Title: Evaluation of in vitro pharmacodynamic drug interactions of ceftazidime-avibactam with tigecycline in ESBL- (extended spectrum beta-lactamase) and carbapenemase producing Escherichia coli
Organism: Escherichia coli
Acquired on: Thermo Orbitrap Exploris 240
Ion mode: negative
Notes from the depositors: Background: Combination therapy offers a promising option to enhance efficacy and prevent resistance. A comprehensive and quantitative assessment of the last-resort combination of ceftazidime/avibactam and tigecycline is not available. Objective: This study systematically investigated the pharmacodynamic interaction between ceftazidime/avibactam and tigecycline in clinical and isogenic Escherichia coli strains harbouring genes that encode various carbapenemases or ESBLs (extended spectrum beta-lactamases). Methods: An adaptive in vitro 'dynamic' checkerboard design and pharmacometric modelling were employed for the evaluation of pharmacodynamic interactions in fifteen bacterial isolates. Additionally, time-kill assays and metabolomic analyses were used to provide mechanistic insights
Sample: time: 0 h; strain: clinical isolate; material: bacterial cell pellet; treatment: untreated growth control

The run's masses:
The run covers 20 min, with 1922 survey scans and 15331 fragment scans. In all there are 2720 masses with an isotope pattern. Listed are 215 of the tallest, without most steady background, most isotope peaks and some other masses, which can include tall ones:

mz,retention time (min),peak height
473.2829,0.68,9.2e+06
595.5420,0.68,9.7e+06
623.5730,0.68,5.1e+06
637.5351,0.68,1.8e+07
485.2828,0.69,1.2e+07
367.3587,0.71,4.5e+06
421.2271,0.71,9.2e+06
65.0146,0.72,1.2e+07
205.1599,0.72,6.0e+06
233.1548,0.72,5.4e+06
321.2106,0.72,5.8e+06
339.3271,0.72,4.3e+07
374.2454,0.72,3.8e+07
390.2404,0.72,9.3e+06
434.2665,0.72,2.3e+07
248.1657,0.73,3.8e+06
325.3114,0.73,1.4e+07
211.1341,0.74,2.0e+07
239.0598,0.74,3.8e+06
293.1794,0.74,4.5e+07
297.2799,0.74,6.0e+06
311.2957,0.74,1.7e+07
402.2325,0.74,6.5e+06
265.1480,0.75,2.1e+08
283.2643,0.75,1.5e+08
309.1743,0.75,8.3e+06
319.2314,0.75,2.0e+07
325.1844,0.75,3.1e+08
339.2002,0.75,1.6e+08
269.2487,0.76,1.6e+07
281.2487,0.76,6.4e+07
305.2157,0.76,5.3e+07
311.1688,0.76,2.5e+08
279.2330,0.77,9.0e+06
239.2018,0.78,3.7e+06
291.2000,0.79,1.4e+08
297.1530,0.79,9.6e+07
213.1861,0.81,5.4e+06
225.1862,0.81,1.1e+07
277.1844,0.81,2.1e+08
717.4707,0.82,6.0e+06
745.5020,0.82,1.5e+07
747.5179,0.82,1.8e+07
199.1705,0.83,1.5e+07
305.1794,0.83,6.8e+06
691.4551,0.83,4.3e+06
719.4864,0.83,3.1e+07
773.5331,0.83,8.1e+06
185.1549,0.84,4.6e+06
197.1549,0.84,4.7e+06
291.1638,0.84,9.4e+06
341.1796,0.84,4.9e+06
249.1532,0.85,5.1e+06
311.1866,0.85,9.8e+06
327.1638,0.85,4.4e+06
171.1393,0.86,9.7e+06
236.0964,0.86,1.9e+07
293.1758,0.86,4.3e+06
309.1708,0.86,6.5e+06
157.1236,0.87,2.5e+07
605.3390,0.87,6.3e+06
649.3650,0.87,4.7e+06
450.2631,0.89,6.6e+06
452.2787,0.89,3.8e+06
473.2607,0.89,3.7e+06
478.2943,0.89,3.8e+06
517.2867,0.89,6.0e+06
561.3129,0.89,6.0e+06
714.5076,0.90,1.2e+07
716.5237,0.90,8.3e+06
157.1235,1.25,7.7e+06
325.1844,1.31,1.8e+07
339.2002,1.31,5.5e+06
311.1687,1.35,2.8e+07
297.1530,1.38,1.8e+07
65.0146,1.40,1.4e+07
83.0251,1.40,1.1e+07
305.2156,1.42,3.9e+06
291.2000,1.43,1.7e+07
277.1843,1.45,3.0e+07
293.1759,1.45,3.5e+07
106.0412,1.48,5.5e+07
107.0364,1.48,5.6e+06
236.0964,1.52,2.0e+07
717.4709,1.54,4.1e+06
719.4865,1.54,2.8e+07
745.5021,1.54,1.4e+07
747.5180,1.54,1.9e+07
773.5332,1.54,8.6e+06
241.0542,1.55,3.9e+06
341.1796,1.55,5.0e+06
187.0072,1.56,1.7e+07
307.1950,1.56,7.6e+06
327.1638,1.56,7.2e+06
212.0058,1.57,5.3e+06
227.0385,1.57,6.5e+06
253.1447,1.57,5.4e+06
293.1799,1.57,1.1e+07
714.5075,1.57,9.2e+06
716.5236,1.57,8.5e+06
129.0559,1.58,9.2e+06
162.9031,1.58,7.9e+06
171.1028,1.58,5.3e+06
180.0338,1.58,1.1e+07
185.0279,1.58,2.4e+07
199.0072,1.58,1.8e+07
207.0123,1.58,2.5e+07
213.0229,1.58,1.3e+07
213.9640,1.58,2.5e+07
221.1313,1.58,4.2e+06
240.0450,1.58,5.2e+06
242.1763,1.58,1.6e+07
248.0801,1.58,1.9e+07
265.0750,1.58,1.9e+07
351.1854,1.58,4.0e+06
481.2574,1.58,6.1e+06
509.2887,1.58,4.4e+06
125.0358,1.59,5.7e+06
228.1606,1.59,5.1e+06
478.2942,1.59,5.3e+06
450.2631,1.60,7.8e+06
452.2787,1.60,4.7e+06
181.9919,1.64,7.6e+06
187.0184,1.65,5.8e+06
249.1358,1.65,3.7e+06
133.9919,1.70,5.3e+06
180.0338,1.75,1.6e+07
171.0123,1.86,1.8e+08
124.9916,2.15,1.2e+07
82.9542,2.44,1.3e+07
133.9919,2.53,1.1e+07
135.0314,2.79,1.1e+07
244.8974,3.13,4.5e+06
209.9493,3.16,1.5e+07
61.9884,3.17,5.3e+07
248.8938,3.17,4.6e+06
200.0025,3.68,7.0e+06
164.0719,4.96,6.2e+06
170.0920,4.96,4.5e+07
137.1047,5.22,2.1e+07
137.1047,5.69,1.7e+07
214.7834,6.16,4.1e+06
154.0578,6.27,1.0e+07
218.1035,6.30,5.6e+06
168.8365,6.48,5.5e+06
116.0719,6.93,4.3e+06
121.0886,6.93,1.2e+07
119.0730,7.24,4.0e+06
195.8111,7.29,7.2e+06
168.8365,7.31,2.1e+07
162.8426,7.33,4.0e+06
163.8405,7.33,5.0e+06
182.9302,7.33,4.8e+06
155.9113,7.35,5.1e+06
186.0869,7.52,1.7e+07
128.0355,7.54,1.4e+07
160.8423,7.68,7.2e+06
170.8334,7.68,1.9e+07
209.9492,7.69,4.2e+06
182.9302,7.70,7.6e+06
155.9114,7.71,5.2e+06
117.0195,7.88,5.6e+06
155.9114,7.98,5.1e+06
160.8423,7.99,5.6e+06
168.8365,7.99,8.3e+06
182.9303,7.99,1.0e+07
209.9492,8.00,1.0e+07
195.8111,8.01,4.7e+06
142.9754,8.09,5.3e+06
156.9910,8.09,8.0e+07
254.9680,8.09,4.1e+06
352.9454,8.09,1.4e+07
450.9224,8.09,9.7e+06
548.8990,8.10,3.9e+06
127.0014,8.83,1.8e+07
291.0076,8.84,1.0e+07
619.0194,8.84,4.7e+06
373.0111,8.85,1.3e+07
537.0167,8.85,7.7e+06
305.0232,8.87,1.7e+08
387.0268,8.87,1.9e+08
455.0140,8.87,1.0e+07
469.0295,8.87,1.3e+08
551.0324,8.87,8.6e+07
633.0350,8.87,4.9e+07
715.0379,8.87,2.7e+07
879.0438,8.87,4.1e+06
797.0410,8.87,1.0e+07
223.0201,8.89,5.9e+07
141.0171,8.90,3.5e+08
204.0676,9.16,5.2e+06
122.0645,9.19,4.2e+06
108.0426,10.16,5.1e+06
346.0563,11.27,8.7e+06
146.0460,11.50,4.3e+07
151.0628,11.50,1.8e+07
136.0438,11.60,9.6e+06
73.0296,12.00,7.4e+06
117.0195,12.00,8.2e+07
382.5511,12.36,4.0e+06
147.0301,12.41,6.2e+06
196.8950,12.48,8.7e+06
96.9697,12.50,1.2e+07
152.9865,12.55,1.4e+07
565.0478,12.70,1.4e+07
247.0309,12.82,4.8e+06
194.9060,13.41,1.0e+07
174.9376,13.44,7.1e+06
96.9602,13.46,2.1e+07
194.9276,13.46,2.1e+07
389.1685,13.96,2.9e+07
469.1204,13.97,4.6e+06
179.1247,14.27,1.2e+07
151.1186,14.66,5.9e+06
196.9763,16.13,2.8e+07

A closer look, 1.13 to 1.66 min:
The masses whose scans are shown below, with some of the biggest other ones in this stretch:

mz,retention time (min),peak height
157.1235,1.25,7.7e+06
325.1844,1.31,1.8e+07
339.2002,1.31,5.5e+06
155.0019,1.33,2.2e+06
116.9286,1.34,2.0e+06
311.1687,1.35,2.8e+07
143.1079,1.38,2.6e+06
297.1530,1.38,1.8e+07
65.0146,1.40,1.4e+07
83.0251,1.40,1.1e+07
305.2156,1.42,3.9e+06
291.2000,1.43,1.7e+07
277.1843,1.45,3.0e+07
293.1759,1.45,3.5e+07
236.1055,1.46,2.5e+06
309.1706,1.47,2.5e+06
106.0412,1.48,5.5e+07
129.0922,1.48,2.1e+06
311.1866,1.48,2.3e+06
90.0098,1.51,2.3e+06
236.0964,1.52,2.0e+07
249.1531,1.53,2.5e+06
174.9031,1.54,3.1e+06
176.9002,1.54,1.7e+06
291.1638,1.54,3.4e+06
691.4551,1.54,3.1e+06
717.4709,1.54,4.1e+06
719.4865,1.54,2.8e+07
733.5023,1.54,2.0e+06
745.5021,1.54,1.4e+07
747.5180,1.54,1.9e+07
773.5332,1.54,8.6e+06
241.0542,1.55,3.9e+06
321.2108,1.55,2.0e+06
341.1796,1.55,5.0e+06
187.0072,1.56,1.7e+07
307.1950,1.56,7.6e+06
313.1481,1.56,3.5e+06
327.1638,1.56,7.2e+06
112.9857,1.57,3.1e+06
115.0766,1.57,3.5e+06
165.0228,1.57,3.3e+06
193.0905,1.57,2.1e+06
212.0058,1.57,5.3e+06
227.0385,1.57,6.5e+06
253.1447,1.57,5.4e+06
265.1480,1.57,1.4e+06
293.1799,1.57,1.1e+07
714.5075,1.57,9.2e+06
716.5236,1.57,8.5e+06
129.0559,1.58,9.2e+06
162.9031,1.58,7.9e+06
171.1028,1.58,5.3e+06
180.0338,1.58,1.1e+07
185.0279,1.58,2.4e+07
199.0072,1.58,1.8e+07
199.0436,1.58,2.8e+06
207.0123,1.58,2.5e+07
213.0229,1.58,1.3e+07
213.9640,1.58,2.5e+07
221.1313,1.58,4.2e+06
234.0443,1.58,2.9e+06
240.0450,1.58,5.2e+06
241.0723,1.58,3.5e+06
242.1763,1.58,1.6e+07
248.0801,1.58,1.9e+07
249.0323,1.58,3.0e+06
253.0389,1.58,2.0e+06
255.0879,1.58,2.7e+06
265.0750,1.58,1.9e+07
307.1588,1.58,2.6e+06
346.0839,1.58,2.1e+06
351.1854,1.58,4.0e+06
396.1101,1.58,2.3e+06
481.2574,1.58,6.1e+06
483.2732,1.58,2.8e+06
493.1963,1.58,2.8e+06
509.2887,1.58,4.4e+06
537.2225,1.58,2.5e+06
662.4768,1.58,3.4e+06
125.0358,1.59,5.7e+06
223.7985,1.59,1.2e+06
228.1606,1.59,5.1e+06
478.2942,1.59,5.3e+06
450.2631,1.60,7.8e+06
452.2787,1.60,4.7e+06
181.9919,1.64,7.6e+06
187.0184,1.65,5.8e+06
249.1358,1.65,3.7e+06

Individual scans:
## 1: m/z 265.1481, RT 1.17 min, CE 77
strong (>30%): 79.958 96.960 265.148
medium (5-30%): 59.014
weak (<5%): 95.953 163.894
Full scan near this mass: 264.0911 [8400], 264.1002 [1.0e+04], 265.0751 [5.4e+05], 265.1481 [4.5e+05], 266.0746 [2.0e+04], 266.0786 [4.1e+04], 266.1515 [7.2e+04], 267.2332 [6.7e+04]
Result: Dodecyl sulfate, CCCCCCCCCCCCOS(=O)(=O)O or a close isomer (C12H26O4S, [M-H]-). (p = 0.90).
Assigned peaks:
- 265.148 precursor
- 96.960 HO4S-
- 59.014 C2H3O2-

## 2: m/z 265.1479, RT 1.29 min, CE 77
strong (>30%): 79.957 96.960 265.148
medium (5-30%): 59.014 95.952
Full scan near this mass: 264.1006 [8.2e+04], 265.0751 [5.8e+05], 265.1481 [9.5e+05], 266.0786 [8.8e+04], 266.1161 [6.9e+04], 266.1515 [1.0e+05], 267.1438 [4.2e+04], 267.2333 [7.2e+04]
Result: Dodecyl sulfate, CCCCCCCCCCCCOS(=O)(=O)O or a close isomer (C12H26O4S, [M-H]-). (p = 0.91). Class: Organic sulfuric acids and derivatives.
Assigned peaks:
- 265.148 precursor
- 96.960 HO4S-
- 59.014 C2H3O2-

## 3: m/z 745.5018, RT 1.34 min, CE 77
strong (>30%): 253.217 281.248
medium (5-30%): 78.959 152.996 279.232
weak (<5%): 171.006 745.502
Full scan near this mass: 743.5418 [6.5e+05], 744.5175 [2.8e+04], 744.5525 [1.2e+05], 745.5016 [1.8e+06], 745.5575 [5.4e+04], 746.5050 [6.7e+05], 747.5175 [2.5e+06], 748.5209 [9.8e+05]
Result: [M-H]- of PG 16:1_18:1, C40H75O10P (rule-based lipid annotation).
Assigned peaks:
- 745.502 precursor
- 281.248 C18H33O2-
- 279.232 C18H31O2-
- 253.217 C16H29O2-
- 171.006 C3H8O6P-
- 152.996 C3H6O5P-
- 78.959 O3P-

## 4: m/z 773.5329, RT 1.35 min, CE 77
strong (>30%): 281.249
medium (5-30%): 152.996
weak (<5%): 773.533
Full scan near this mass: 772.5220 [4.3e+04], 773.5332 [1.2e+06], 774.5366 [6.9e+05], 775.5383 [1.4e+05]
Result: Fragments are those of a phosphatidylglycerol (or its isomer BMP). Mass fits PG 18:1_18:1, C42H79O10P, as [M-H]-.
Assigned peaks:
- 773.533 precursor
- 281.249 C18H33O2-
- 152.996 C3H6O5P-

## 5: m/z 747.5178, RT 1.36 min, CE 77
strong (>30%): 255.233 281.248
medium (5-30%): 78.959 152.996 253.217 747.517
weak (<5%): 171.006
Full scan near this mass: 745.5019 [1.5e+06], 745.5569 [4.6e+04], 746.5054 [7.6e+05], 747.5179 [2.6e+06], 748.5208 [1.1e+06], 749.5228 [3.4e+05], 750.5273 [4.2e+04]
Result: phosphatidylglycerol (or its isomer BMP); PG 16:0_18:1; C40H77O10P; [M-H]-. Double-bond positions are not determined.
Assigned peaks:
- 747.517 precursor
- 281.248 C18H33O2-
- 255.233 C16H31O2-
- 253.217 C16H29O2-
- 152.996 C3H6O5P-
- 78.959 O3P-

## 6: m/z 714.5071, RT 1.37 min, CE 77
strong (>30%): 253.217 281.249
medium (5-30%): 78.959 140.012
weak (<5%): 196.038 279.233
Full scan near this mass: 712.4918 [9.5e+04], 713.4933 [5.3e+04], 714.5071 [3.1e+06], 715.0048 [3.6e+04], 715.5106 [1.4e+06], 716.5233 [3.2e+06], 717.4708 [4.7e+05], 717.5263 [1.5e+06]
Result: [M-H]- of PE 16:1_18:1, C39H74NO8P (rule-based lipid annotation).
Assigned peaks:
- 281.249 C18H33O2-
- 253.217 C16H29O2-
- 140.012 C2H7NO4P-
- 78.959 O3P-

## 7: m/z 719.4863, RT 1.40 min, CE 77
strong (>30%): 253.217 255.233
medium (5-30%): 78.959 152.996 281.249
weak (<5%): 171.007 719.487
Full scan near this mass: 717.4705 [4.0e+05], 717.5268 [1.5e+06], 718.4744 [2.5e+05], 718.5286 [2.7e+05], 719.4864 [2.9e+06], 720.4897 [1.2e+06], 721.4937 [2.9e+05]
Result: phosphatidylglycerol (or its isomer BMP); PG 16:0_16:1; C38H73O10P; [M-H]-.
Assigned peaks:
- 719.487 precursor
- 281.249 C18H33O2-
- 255.233 C16H31O2-
- 253.217 C16H29O2-
- 152.996 C3H6O5P-
- 78.959 O3P-

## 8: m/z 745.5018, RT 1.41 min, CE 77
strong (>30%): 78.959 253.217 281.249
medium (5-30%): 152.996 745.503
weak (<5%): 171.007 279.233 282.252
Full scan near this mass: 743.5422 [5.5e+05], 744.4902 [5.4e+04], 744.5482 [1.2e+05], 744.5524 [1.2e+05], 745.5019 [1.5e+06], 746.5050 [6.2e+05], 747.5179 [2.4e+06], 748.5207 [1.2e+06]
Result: Level 3: PG 16:1_18:1 | C40H75O10P | [M-H]-. Double-bond positions are not determined.
Assigned peaks:
- 745.503 precursor
- 281.249 C18H33O2-
- 279.233 C18H31O2-
- 253.217 C16H29O2-
- 152.996 C3H6O5P-
- 78.959 O3P-

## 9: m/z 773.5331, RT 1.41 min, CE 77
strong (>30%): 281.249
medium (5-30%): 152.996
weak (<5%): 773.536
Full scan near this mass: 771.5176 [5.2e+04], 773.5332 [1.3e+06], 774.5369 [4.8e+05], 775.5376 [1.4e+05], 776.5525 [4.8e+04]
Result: PG 18:1_18:1, C42H79O10P, [M-H]-; phosphatidylglycerol (or its isomer BMP) by its class-specific fragments. Chain lengths come from the fragments; sn-positions and double-bond positions are open.
Assigned peaks:
- 773.536 precursor
- 281.249 C18H33O2-
- 152.996 C3H6O5P-

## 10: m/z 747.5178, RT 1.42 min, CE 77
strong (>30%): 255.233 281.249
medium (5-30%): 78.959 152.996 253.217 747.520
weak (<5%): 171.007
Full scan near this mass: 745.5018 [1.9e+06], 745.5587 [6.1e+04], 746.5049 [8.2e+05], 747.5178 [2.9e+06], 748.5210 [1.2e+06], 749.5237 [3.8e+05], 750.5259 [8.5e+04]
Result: Level 3: PG 16:0_18:1 | C40H77O10P | [M-H]-.
Assigned peaks:
- 747.520 precursor
- 281.249 C18H33O2-
- 255.233 C16H31O2-
- 253.217 C16H29O2-
- 152.996 C3H6O5P-
- 78.959 O3P-

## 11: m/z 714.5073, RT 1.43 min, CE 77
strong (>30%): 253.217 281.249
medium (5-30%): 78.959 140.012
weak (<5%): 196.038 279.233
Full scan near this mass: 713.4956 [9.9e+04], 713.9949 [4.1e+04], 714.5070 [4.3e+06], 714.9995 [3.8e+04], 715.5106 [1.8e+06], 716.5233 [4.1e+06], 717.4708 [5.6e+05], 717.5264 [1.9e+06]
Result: Lipid: PE 16:1_18:1 (C39H74NO8P, [M-H]-).
Assigned peaks:
- 281.249 C18H33O2-
- 279.233 C18H31O2-
- 253.217 C16H29O2-
- 140.012 C2H7NO4P-
- 78.959 O3P-

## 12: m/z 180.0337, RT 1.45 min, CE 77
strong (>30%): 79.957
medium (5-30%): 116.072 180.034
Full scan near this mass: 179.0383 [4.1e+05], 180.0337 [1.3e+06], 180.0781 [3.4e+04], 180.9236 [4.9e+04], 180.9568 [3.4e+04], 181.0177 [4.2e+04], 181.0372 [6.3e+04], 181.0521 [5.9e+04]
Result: Ion C5H10NO4S-, likely [M-H]- of C5H11NO4S; structure open. (p = 0.95).
Assigned peaks:
- 180.034 precursor
- 116.072 C5H10NO2- (loss of O2S)

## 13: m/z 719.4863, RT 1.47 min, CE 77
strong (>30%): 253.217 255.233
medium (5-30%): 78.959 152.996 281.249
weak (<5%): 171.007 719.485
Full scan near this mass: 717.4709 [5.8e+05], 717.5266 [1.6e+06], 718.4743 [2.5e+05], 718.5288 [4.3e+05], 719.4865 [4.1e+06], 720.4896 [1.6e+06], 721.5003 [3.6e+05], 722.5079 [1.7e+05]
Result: [M-H]- of PG 16:0_16:1, C38H73O10P (rule-based lipid annotation).
Assigned peaks:
- 719.485 precursor
- 281.249 C18H33O2-
- 255.233 C16H31O2-
- 253.217 C16H29O2-
- 152.996 C3H6O5P-
- 78.959 O3P-

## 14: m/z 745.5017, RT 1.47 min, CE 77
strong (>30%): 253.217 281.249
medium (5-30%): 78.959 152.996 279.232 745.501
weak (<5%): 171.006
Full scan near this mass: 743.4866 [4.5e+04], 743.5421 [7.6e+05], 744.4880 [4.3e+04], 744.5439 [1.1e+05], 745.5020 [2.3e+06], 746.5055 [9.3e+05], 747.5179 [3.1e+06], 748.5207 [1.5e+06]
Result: phosphatidylglycerol (or its isomer BMP); PG 16:1_18:1; C40H75O10P; [M-H]-.
Assigned peaks:
- 745.501 precursor
- 281.249 C18H33O2-
- 279.232 C18H31O2-
- 253.217 C16H29O2-
- 171.006 C3H8O6P-
- 152.996 C3H6O5P-
- 78.959 O3P-

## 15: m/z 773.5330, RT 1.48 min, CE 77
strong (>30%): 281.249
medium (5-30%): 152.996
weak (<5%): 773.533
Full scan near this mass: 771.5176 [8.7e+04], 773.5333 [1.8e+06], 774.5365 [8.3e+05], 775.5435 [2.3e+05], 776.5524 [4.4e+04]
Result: The fragments point to phosphatidylglycerol (or its isomer BMP): PG 18:1_18:1, C42H79O10P, [M-H]-. Chain lengths come from the fragments; sn-positions and double-bond positions are open.
Assigned peaks:
- 773.533 precursor
- 281.249 C18H33O2-
- 152.996 C3H6O5P-

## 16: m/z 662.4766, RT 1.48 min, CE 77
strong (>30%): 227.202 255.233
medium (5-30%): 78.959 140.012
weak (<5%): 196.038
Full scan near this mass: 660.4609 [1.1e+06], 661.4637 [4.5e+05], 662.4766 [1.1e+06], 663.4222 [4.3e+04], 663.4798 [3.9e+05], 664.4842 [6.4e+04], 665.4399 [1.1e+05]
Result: phosphatidylethanolamine; PE 14:0_16:0; C35H70NO8P; [M-H]-.
Assigned peaks:
- 255.233 C16H31O2-
- 227.202 C14H27O2-
- 140.012 C2H7NO4P-
- 78.959 O3P-

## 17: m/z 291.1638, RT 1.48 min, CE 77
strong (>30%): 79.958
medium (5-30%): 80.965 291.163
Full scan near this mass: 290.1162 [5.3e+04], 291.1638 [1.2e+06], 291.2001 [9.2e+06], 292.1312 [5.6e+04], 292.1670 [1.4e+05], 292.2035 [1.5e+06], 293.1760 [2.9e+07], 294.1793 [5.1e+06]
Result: The ion is C14H27O4S-. Another ion of the same compound would help confirm this. (p = 0.92).
Assigned peaks:
- 291.163 precursor
- 80.965 HO3S-

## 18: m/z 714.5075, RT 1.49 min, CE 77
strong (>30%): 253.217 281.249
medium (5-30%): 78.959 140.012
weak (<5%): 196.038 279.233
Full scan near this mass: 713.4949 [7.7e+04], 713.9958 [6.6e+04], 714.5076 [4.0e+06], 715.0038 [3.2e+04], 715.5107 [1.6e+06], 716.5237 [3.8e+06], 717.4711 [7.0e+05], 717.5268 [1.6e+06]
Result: Level 3: PE 16:1_18:1 | C39H74NO8P | [M-H]-.
Assigned peaks:
- 281.249 C18H33O2-
- 253.217 C16H29O2-
- 140.012 C2H7NO4P-
- 78.959 O3P-

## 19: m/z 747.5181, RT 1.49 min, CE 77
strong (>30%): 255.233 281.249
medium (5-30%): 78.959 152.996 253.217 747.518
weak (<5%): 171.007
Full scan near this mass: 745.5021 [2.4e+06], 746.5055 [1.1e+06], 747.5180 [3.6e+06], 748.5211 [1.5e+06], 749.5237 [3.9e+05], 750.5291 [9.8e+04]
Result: phosphatidylglycerol (or its isomer BMP); PG 16:0_18:1; C40H77O10P; [M-H]-.
Assigned peaks:
- 747.518 precursor
- 281.249 C18H33O2-
- 255.233 C16H31O2-
- 253.217 C16H29O2-
- 152.996 C3H6O5P-
- 78.959 O3P-

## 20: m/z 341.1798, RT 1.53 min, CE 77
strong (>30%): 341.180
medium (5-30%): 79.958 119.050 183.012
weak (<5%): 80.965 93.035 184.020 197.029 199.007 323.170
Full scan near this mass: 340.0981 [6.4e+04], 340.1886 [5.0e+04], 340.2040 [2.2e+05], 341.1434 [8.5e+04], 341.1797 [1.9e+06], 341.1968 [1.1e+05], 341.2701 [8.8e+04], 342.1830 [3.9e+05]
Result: Ion C18H29O4S-, likely [M-H]- of C18H30O4S; structure open. (p = 0.77).
Assigned peaks:
- 341.180 precursor
- 323.170 C18H27O3S- (loss of H2O)
- 199.007 C8H7O4S-
- 197.029 C9H9O3S-
- 183.012 C8H7O3S-
- 119.050 C8H7O-
- 93.035 C6H5O-
- 80.965 HO3S-
Candidates for C18H30O4S [M-H]-, with the chance of each:
- 9% O=S(=O)(O)c1ccc(CCCCCCCCCCCCO)cc1 (in silico)
- 3% CCCCCCCCCCCC(O)c1ccc(S(=O)(=O)O)cc1 (in silico)
- 88% none of these

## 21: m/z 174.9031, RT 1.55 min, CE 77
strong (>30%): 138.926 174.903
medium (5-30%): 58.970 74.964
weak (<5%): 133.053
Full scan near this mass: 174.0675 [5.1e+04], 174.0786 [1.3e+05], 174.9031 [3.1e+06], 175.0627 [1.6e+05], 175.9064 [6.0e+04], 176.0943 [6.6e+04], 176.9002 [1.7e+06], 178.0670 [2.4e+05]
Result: Best ion formula, uncertain: C2HCl2O3S-. (p = 0.51).
Assigned peaks:
- 174.903 precursor
- 138.926 C2ClO3S- (loss of HCl)
- 74.964 C2ClO- (loss of HClO2S)
- 58.970 C2Cl-
Candidates for C2H2Cl2O3S [M-H]-, with the chance of each:
- 46% 2-chlorosulfonylacetyl chloride, O=C(Cl)CS(=O)(=O)Cl
- 54% none of these

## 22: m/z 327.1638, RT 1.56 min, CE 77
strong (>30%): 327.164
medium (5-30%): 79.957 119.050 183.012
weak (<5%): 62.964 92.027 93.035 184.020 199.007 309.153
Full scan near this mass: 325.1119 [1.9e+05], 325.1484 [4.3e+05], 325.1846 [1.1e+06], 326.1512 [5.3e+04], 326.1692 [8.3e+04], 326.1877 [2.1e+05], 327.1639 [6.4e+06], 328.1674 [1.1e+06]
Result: Ion C17H27O4S-, likely [M-H]- of C17H28O4S; structure open. (p = 0.71).
Assigned peaks:
- 327.164 precursor
- 309.153 C17H25O3S- (loss of H2O)
- 199.007 C8H7O4S-
- 184.020 C8H8O3S-•
- 183.012 C8H7O3S-
- 119.050 C8H7O-
- 93.035 C6H5O-

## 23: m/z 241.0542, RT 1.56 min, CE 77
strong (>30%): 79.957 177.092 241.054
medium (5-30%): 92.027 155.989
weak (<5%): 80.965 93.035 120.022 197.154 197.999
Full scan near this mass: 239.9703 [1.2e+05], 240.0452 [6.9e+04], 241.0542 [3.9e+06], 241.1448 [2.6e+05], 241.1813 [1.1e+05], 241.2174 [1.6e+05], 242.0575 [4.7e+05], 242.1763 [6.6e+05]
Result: Ion C11H13O4S-, likely [M-H]- of C11H14O4S; structure open. (p = 1.00). Class: Benzene and substituted derivatives.
Assigned peaks:
- 241.054 precursor
- 177.092 C11H13O2- (loss of O2S)
- 155.989 C6H4O3S-•
- 93.035 C6H5O-
- 92.027 C6H4O-•
- 80.965 HO3S-
Candidates for C11H14O4S [M-H]-, with the chance of each:
- 16% CC(C)CC(=O)c1cccc(S(=O)(=O)O)c1 (in silico)
- 7% 4-pentanoylbenzenesulfonic acid, CCCCC(=O)c1ccc(S(=O)(=O)O)cc1
- 4% CCCCC(=O)c1cccc(S(=O)(=O)O)c1 (in silico)
- 73% none of these

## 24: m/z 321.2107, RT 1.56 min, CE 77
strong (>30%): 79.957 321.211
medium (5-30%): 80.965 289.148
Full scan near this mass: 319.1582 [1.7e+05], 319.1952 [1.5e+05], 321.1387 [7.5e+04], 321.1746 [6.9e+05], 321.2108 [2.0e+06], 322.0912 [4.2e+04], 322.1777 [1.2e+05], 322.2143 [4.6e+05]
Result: Best ion formula, uncertain: C16H33O4S-. (p = 0.62).
Assigned peaks:
- 321.211 precursor
- 80.965 HO3S-
Candidates for C16H34O4S [M-H]-, with the chance of each:
- 26% hexadecan-2-yl hydrogen sulfate, CCCCCCCCCCCCCCC(C)OS(=O)(=O)O
- 5% 2-hexyldecyl hydrogen sulfate, CCCCCCCCC(CCCCCC)COS(=O)(=O)O
- 4% hexadecan-4-yl hydrogen sulfate, CCCCCCCCCCCCC(CCC)OS(=O)(=O)O
- 3% Hexadecyl sulfate, CCCCCCCCCCCCCCCCOS(=O)(=O)O
- 3% 1-hydroxyhexadecane-1-sulfonic acid, CCCCCCCCCCCCCCCC(O)S(=O)(=O)O
- 59% none of these

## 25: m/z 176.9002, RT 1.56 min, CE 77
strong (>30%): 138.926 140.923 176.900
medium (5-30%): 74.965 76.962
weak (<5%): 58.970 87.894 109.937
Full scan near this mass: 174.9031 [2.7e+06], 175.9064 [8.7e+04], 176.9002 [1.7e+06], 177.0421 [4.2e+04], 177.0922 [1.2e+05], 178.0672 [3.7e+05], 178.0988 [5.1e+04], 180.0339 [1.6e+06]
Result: Likely inorganic or metal-containing ion. (p = 0.65)

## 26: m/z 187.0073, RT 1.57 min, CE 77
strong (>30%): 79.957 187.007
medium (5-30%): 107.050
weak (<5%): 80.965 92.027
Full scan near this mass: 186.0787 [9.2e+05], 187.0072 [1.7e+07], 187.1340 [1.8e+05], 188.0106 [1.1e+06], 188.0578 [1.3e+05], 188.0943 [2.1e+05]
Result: Likely p-Cresol sulfate, Cc1ccc(OS(=O)(=O)O)cc1 (C7H8O4S, [M-H]-). (p = 0.71). Class: Organic sulfuric acids and derivatives.
Assigned peaks:
- 187.007 precursor
- 107.050 C7H7O- (loss of SO3)
- 80.965 HO3S-
Candidates for C7H8O4S [M-H]-, with the chance of each:
- 71% p-Cresol sulfate, Cc1ccc(OS(=O)(=O)O)cc1
- 5% o-cresol sulfate, Cc1ccccc1OS(=O)(=O)O
- 24% none of these

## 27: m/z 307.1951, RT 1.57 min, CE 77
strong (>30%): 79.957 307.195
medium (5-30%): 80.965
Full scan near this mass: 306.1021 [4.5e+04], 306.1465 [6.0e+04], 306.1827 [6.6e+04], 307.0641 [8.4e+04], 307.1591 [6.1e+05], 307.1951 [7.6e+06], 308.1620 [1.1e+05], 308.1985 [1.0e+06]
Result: [M-H]- of C15H32O4S; a weak lead is 15-hydroxypentadecane-6-sulfonic acid, CCCCCC(CCCCCCCCCO)S(=O)(=O)O or something close to it. (p = 0.51). Class: Fatty Acyls.
Assigned peaks:
- 307.195 precursor
- 80.965 HO3S-
Candidates for C15H32O4S [M-H]-, with the chance of each:
- 14% 15-hydroxypentadecane-6-sulfonic acid, CCCCCC(CCCCCCCCCO)S(=O)(=O)O
- 9% 15-hydroxypentadecane-7-sulfonic acid, CCCCCCC(CCCCCCCCO)S(=O)(=O)O
- 8% 1-hydroxypentadecane-7-sulfonic acid, CCCCCCCCC(CCCCCCO)S(=O)(=O)O
- 8% 1-hydroxypentadecane-6-sulfonic acid, CCCCCCCCCC(CCCCCO)S(=O)(=O)O
- 7% 1-hydroxypentadecane-5-sulfonic acid, CCCCCCCCCCC(CCCCO)S(=O)(=O)O
- 54% none of these

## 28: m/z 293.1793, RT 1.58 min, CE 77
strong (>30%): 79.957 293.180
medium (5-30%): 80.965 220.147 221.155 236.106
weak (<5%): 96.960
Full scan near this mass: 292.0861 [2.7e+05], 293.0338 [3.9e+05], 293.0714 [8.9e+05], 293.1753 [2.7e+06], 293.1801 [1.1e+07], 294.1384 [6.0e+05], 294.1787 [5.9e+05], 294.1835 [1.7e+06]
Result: Ion C14H29O4S-, likely [M-H]- of C14H30O4S; structure open. (p = 0.98).
Assigned peaks:
- 293.180 precursor
- 221.155 C14H21O2-
- 96.960 HO4S-
- 80.965 HO3S-

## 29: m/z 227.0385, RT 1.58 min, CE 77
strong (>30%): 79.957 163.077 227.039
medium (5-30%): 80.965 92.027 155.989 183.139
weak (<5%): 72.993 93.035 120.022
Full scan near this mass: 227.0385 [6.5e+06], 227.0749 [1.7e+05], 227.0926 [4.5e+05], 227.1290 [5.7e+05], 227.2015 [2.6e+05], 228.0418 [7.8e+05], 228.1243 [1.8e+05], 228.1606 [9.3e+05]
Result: Ion C10H11O4S-, likely [M-H]- of C10H12O4S; structure open. (p = 1.00).
Assigned peaks:
- 227.039 precursor
- 163.077 C10H11O2- (loss of O2S)
- 155.989 C6H4O3S-•
- 93.035 C6H5O-
- 92.027 C6H4O-•
- 80.965 HO3S-
- 72.993 C2HO3-
Candidates for C10H12O4S [M-H]-, with the chance of each:
- 23% CCCC(=O)c1cccc(S(=O)(=O)O)c1 (in silico)
- 77% none of these

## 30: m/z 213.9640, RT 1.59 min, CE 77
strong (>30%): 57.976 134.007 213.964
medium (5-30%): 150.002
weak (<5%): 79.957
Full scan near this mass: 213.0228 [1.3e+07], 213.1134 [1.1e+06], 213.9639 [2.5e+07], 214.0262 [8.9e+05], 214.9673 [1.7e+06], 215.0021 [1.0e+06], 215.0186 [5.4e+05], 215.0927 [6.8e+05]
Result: Ion C7H4NO3S2-, likely [M-H]- of C7H5NO3S2; structure open. (p = 1.00).
Assigned peaks:
- 213.964 precursor
- 150.002 C7H4NOS- (loss of O2S)
- 134.007 C7H4NS- (loss of SO3)
- 57.976 CNS-
Candidates for C7H5NO3S2 [M-H]-, with the chance of each:
- 50% 2-Benzothiazolesulfonic acid, O=S(=O)(O)c1nc2ccccc2s1
- 50% none of these

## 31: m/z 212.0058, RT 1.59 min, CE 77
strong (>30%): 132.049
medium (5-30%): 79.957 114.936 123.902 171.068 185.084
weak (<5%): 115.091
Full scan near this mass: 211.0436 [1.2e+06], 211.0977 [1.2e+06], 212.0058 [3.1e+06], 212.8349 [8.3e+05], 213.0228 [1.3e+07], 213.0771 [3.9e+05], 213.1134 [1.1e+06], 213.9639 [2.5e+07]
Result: Best ion formula, uncertain: C5H10NO4S2-. (p = 0.82).
Assigned peaks:
- 132.049 C5H10NOS- (loss of SO3)

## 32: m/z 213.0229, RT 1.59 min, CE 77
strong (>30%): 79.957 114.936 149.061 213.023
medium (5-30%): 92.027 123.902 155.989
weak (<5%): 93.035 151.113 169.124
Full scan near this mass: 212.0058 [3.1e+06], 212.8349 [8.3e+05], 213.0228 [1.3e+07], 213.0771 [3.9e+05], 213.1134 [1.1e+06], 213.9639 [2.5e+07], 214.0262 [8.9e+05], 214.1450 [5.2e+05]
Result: Best ion formula, uncertain: C9H9O4S-. (p = 0.86).
Assigned peaks:
- 213.023 precursor
- 155.989 C6H4O3S-•
- 149.061 C9H9O2- (loss of O2S)
- 93.035 C6H5O-
- 92.027 C6H4O-•

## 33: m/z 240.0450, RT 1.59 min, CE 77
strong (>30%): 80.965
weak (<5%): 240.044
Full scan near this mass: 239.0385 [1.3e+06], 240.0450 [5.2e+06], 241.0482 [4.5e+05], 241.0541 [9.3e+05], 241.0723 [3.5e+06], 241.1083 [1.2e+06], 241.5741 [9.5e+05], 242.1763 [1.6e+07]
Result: Ion C9H10N3O3S-, likely [M-H]- of C9H11N3O3S; structure open. (p = 0.74).
Assigned peaks:
- 240.044 precursor
- 80.965 HO3S-
Candidates for C9H11N3O3S [M-H]-, with the chance of each:
- 8% 2,4,6-tricyanohexane-1-sulfonic acid, N#CCCC(C#N)CC(C#N)CS(=O)(=O)O
- 4% 1-(4-azidophenyl)propane-2-sulfonic acid, CC(Cc1ccc(N=[N+]=[N-])cc1)S(=O)(=O)O
- 88% none of these

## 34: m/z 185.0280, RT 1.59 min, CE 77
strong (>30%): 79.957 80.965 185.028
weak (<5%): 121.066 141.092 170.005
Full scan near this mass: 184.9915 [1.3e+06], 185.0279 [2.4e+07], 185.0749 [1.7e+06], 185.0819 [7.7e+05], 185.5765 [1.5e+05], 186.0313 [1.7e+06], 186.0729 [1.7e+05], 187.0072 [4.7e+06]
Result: Ion C8H9O3S-, likely [M-H]- of C8H10O3S; structure open. (p = 0.97).
Assigned peaks:
- 185.028 precursor
- 121.066 C8H9O- (loss of O2S)
- 80.965 HO3S-
Candidates for C8H10O3S [M-H]-, with the chance of each:
- 20% 4-ethylphenylsulfonic acid, CCc1ccc(S(=O)(=O)O)cc1
- 7% 2,5-Dimethylbenzenesulfonic acid, Cc1ccc(C)c(S(=O)(=O)O)c1
- 7% 3,4-dimethylbenzenesulfonic acid, Cc1ccc(S(=O)(=O)O)cc1C
- 66% none of these

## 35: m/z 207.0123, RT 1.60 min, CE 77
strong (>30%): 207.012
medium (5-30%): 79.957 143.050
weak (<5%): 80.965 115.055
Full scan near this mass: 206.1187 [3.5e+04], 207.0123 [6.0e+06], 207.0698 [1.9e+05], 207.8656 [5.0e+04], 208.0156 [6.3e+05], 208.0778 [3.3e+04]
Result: Ion C10H7O3S-, likely [M-H]- of C10H8O3S; structure open. (p = 1.00).
Assigned peaks:
- 207.012 precursor
- 143.050 C10H7O- (loss of O2S)
- 115.055 C9H7- (loss of CO3S)
- 80.965 HO3S-

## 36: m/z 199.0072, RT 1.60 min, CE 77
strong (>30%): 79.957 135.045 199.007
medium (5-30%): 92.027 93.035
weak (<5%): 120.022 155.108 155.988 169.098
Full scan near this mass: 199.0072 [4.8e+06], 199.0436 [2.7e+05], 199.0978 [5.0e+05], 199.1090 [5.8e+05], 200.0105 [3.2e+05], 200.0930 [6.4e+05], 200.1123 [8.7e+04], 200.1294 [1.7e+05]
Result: The ion is C8H7O4S-. (p = 1.00). Class: Organooxygen compounds.
Assigned peaks:
- 199.007 precursor
- 135.045 C8H7O2- (loss of O2S)
- 93.035 C6H5O-
- 92.027 C6H4O-•

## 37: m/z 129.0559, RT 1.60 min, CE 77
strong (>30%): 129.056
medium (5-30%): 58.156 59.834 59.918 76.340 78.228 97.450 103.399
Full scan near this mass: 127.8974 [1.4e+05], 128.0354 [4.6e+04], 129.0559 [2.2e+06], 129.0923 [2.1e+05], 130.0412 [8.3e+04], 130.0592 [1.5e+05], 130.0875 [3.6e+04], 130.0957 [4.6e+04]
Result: The ion is C6H9O3-. A better scan would help confirm this.

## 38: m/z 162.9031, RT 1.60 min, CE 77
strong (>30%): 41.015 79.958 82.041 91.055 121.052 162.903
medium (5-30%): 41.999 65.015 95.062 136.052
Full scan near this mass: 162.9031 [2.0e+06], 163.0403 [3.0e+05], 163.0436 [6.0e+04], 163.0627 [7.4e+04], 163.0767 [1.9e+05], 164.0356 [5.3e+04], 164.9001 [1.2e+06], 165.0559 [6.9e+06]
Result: Not annotated.

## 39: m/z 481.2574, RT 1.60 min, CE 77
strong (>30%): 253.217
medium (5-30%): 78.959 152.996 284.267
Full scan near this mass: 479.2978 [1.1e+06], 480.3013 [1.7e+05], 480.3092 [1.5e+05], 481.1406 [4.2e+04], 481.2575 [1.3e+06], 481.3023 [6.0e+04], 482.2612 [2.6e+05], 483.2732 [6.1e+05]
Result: Likely the lipid LPG 16:1 (C22H43O9P, [M-H]-). (p = 0.85).
Assigned peaks:
- 253.217 C16H29O2-
- 152.996 C3H6O5P-
- 78.959 O3P-

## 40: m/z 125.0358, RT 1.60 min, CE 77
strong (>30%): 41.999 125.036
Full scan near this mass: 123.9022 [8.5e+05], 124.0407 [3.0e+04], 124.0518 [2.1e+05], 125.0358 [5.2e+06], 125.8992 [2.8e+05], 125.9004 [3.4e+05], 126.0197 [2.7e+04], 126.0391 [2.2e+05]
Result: The ion is C5H5N2O2-. (p = 0.99).
Assigned peaks:
- 125.036 precursor
- 41.999 CNO- (loss of C4H5NO)
Candidates for C5H6N2O2 [M-H]-, with the chance of each:
- 16% Thymine, Cc1cnc(O)nc1O
- 84% none of these

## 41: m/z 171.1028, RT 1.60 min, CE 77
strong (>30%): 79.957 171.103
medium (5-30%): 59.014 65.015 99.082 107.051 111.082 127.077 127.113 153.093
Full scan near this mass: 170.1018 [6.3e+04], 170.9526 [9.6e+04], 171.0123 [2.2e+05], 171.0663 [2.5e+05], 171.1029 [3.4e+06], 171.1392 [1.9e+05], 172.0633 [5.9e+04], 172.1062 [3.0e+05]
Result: The ion is C9H15O3-. (p = 1.00).
Assigned peaks:
- 171.103 precursor
- 153.093 C9H13O2- (loss of H2O)
- 127.113 C8H15O- (loss of CO2)
- 127.077 C7H11O2- (loss of C2H4O)
- 111.082 C7H11O- (loss of C2H4O2)
- 107.051 C7H7O-
- 99.082 C6H11O- (loss of C3H4O2)
- 59.014 C2H3O2-

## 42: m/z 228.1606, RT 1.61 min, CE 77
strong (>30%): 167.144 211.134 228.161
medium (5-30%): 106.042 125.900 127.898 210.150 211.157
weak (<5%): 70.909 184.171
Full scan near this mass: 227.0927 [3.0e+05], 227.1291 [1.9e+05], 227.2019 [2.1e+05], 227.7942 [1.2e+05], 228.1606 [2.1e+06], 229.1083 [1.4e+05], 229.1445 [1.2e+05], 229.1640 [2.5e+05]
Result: Ion C12H22NO3-, likely [M-H]- of C12H23NO3; structure open. (p = 0.97). Class: Fatty Acyls.
Assigned peaks:
- 228.161 precursor
- 211.134 C12H19O3- (loss of NH3)
- 210.150 C12H20NO2- (loss of H2O)
- 184.171 C11H22NO- (loss of CO2)
- 167.144 C11H19O- (loss of CH3NO2)
- 106.042 C7H6O-•
Candidates for C12H23NO3 [M-H]-, with the chance of each:
- 12% 12-amino-12-oxododecanoic acid, NC(=O)CCCCCCCCCCC(=O)O (in silico)
- 88% none of these

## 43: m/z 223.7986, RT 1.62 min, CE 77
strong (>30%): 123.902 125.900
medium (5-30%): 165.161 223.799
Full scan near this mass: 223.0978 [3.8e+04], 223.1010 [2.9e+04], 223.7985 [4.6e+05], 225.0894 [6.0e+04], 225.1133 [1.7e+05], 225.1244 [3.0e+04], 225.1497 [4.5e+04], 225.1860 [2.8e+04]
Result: Likely inorganic or metal-containing ion. A better scan would help confirm this. (p = 0.78)

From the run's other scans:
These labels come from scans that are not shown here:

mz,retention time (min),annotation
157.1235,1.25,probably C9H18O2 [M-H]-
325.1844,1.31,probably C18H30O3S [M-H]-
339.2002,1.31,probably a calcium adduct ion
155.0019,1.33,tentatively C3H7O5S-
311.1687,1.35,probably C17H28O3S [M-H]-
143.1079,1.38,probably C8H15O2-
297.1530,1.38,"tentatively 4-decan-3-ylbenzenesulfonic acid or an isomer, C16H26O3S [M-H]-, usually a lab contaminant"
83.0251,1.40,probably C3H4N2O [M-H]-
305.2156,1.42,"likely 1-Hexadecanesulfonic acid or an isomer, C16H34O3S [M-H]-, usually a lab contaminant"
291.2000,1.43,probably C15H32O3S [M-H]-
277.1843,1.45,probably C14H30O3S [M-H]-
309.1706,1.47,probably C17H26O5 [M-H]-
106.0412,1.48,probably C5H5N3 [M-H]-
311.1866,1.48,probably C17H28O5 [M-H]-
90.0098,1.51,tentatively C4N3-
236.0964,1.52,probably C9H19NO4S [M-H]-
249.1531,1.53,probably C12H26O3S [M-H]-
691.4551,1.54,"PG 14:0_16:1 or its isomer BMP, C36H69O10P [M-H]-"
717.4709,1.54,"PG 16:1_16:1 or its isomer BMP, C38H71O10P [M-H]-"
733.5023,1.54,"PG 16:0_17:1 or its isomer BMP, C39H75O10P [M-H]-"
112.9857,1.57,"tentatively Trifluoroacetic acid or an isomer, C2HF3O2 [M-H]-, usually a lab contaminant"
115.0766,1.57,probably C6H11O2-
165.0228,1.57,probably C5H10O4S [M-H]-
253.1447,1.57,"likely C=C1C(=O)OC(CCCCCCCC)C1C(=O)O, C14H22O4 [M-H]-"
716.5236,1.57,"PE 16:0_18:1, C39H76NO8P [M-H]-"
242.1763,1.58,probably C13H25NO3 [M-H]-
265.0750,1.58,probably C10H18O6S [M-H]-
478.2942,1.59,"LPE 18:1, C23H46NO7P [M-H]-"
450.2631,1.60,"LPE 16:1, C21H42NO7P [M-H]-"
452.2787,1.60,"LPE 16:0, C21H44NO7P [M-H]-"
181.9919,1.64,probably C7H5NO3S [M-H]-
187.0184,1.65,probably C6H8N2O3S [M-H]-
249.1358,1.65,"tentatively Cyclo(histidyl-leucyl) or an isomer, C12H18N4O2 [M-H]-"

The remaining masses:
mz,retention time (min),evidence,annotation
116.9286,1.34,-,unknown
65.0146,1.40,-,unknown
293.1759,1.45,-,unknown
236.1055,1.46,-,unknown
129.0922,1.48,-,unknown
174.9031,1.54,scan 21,tentatively C2HCl2O3S-
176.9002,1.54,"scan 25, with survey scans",probably an isotope peak of 174.9031
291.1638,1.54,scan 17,probably C14H27O4S-
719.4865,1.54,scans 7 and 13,"PG 16:0_16:1 or its isomer BMP, C38H73O10P [M-H]-"
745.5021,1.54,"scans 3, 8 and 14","PG 16:1_18:1 or its isomer BMP, C40H75O10P [M-H]-"
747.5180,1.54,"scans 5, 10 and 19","PG 16:0_18:1 or its isomer BMP, C40H77O10P [M-H]-"
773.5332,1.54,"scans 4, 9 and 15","PG 18:1_18:1 or its isomer BMP, C42H79O10P [M-H]-"
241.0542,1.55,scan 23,probably C11H14O4S [M-H]-
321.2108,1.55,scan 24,tentatively C16H33O4S-
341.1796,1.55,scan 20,probably C18H30O4S [M-H]-
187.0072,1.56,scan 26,"likely p-Cresol sulfate, C7H8O4S [M-H]-"
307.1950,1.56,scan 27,"tentatively 15-hydroxypentadecane-6-sulfonic acid or an isomer, C15H32O4S [M-H]-"
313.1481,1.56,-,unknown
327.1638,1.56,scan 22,probably C17H28O4S [M-H]-
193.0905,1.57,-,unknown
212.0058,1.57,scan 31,tentatively C5H10NO4S2-
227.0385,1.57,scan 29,probably C10H12O4S [M-H]-
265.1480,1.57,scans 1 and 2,"Dodecyl sulfate or an isomer, C12H26O4S [M-H]-, usually a lab contaminant"
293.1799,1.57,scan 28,probably C14H30O4S [M-H]-
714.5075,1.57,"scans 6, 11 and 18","PE 16:1_18:1, C39H74NO8P [M-H]-"
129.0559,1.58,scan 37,probably C6H9O3-
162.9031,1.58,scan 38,unknown
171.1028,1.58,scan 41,C9H15O3-
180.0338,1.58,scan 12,probably C5H11NO4S [M-H]-
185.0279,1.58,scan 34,probably C8H10O3S [M-H]-
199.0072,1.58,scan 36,C8H7O4S-
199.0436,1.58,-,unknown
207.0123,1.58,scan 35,probably C10H8O3S [M-H]-
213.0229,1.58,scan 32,tentatively C9H9O4S-
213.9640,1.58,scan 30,probably C7H5NO3S2 [M-H]-
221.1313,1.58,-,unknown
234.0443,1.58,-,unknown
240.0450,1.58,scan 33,probably C9H11N3O3S [M-H]-
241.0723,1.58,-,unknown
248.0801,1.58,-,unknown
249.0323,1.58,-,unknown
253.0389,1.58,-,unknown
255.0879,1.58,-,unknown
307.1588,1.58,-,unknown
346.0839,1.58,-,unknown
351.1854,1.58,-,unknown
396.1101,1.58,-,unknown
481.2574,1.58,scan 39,"likely LPG 16:1, C22H43O9P [M-H]-"
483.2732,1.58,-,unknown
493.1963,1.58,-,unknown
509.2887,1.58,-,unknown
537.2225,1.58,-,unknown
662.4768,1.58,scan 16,"PE 14:0_16:0, C35H70NO8P [M-H]-"
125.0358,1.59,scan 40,C5H5N2O2-
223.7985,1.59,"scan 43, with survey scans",probably an isotope peak of 221.8007
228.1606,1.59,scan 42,probably C12H23NO3 [M-H]-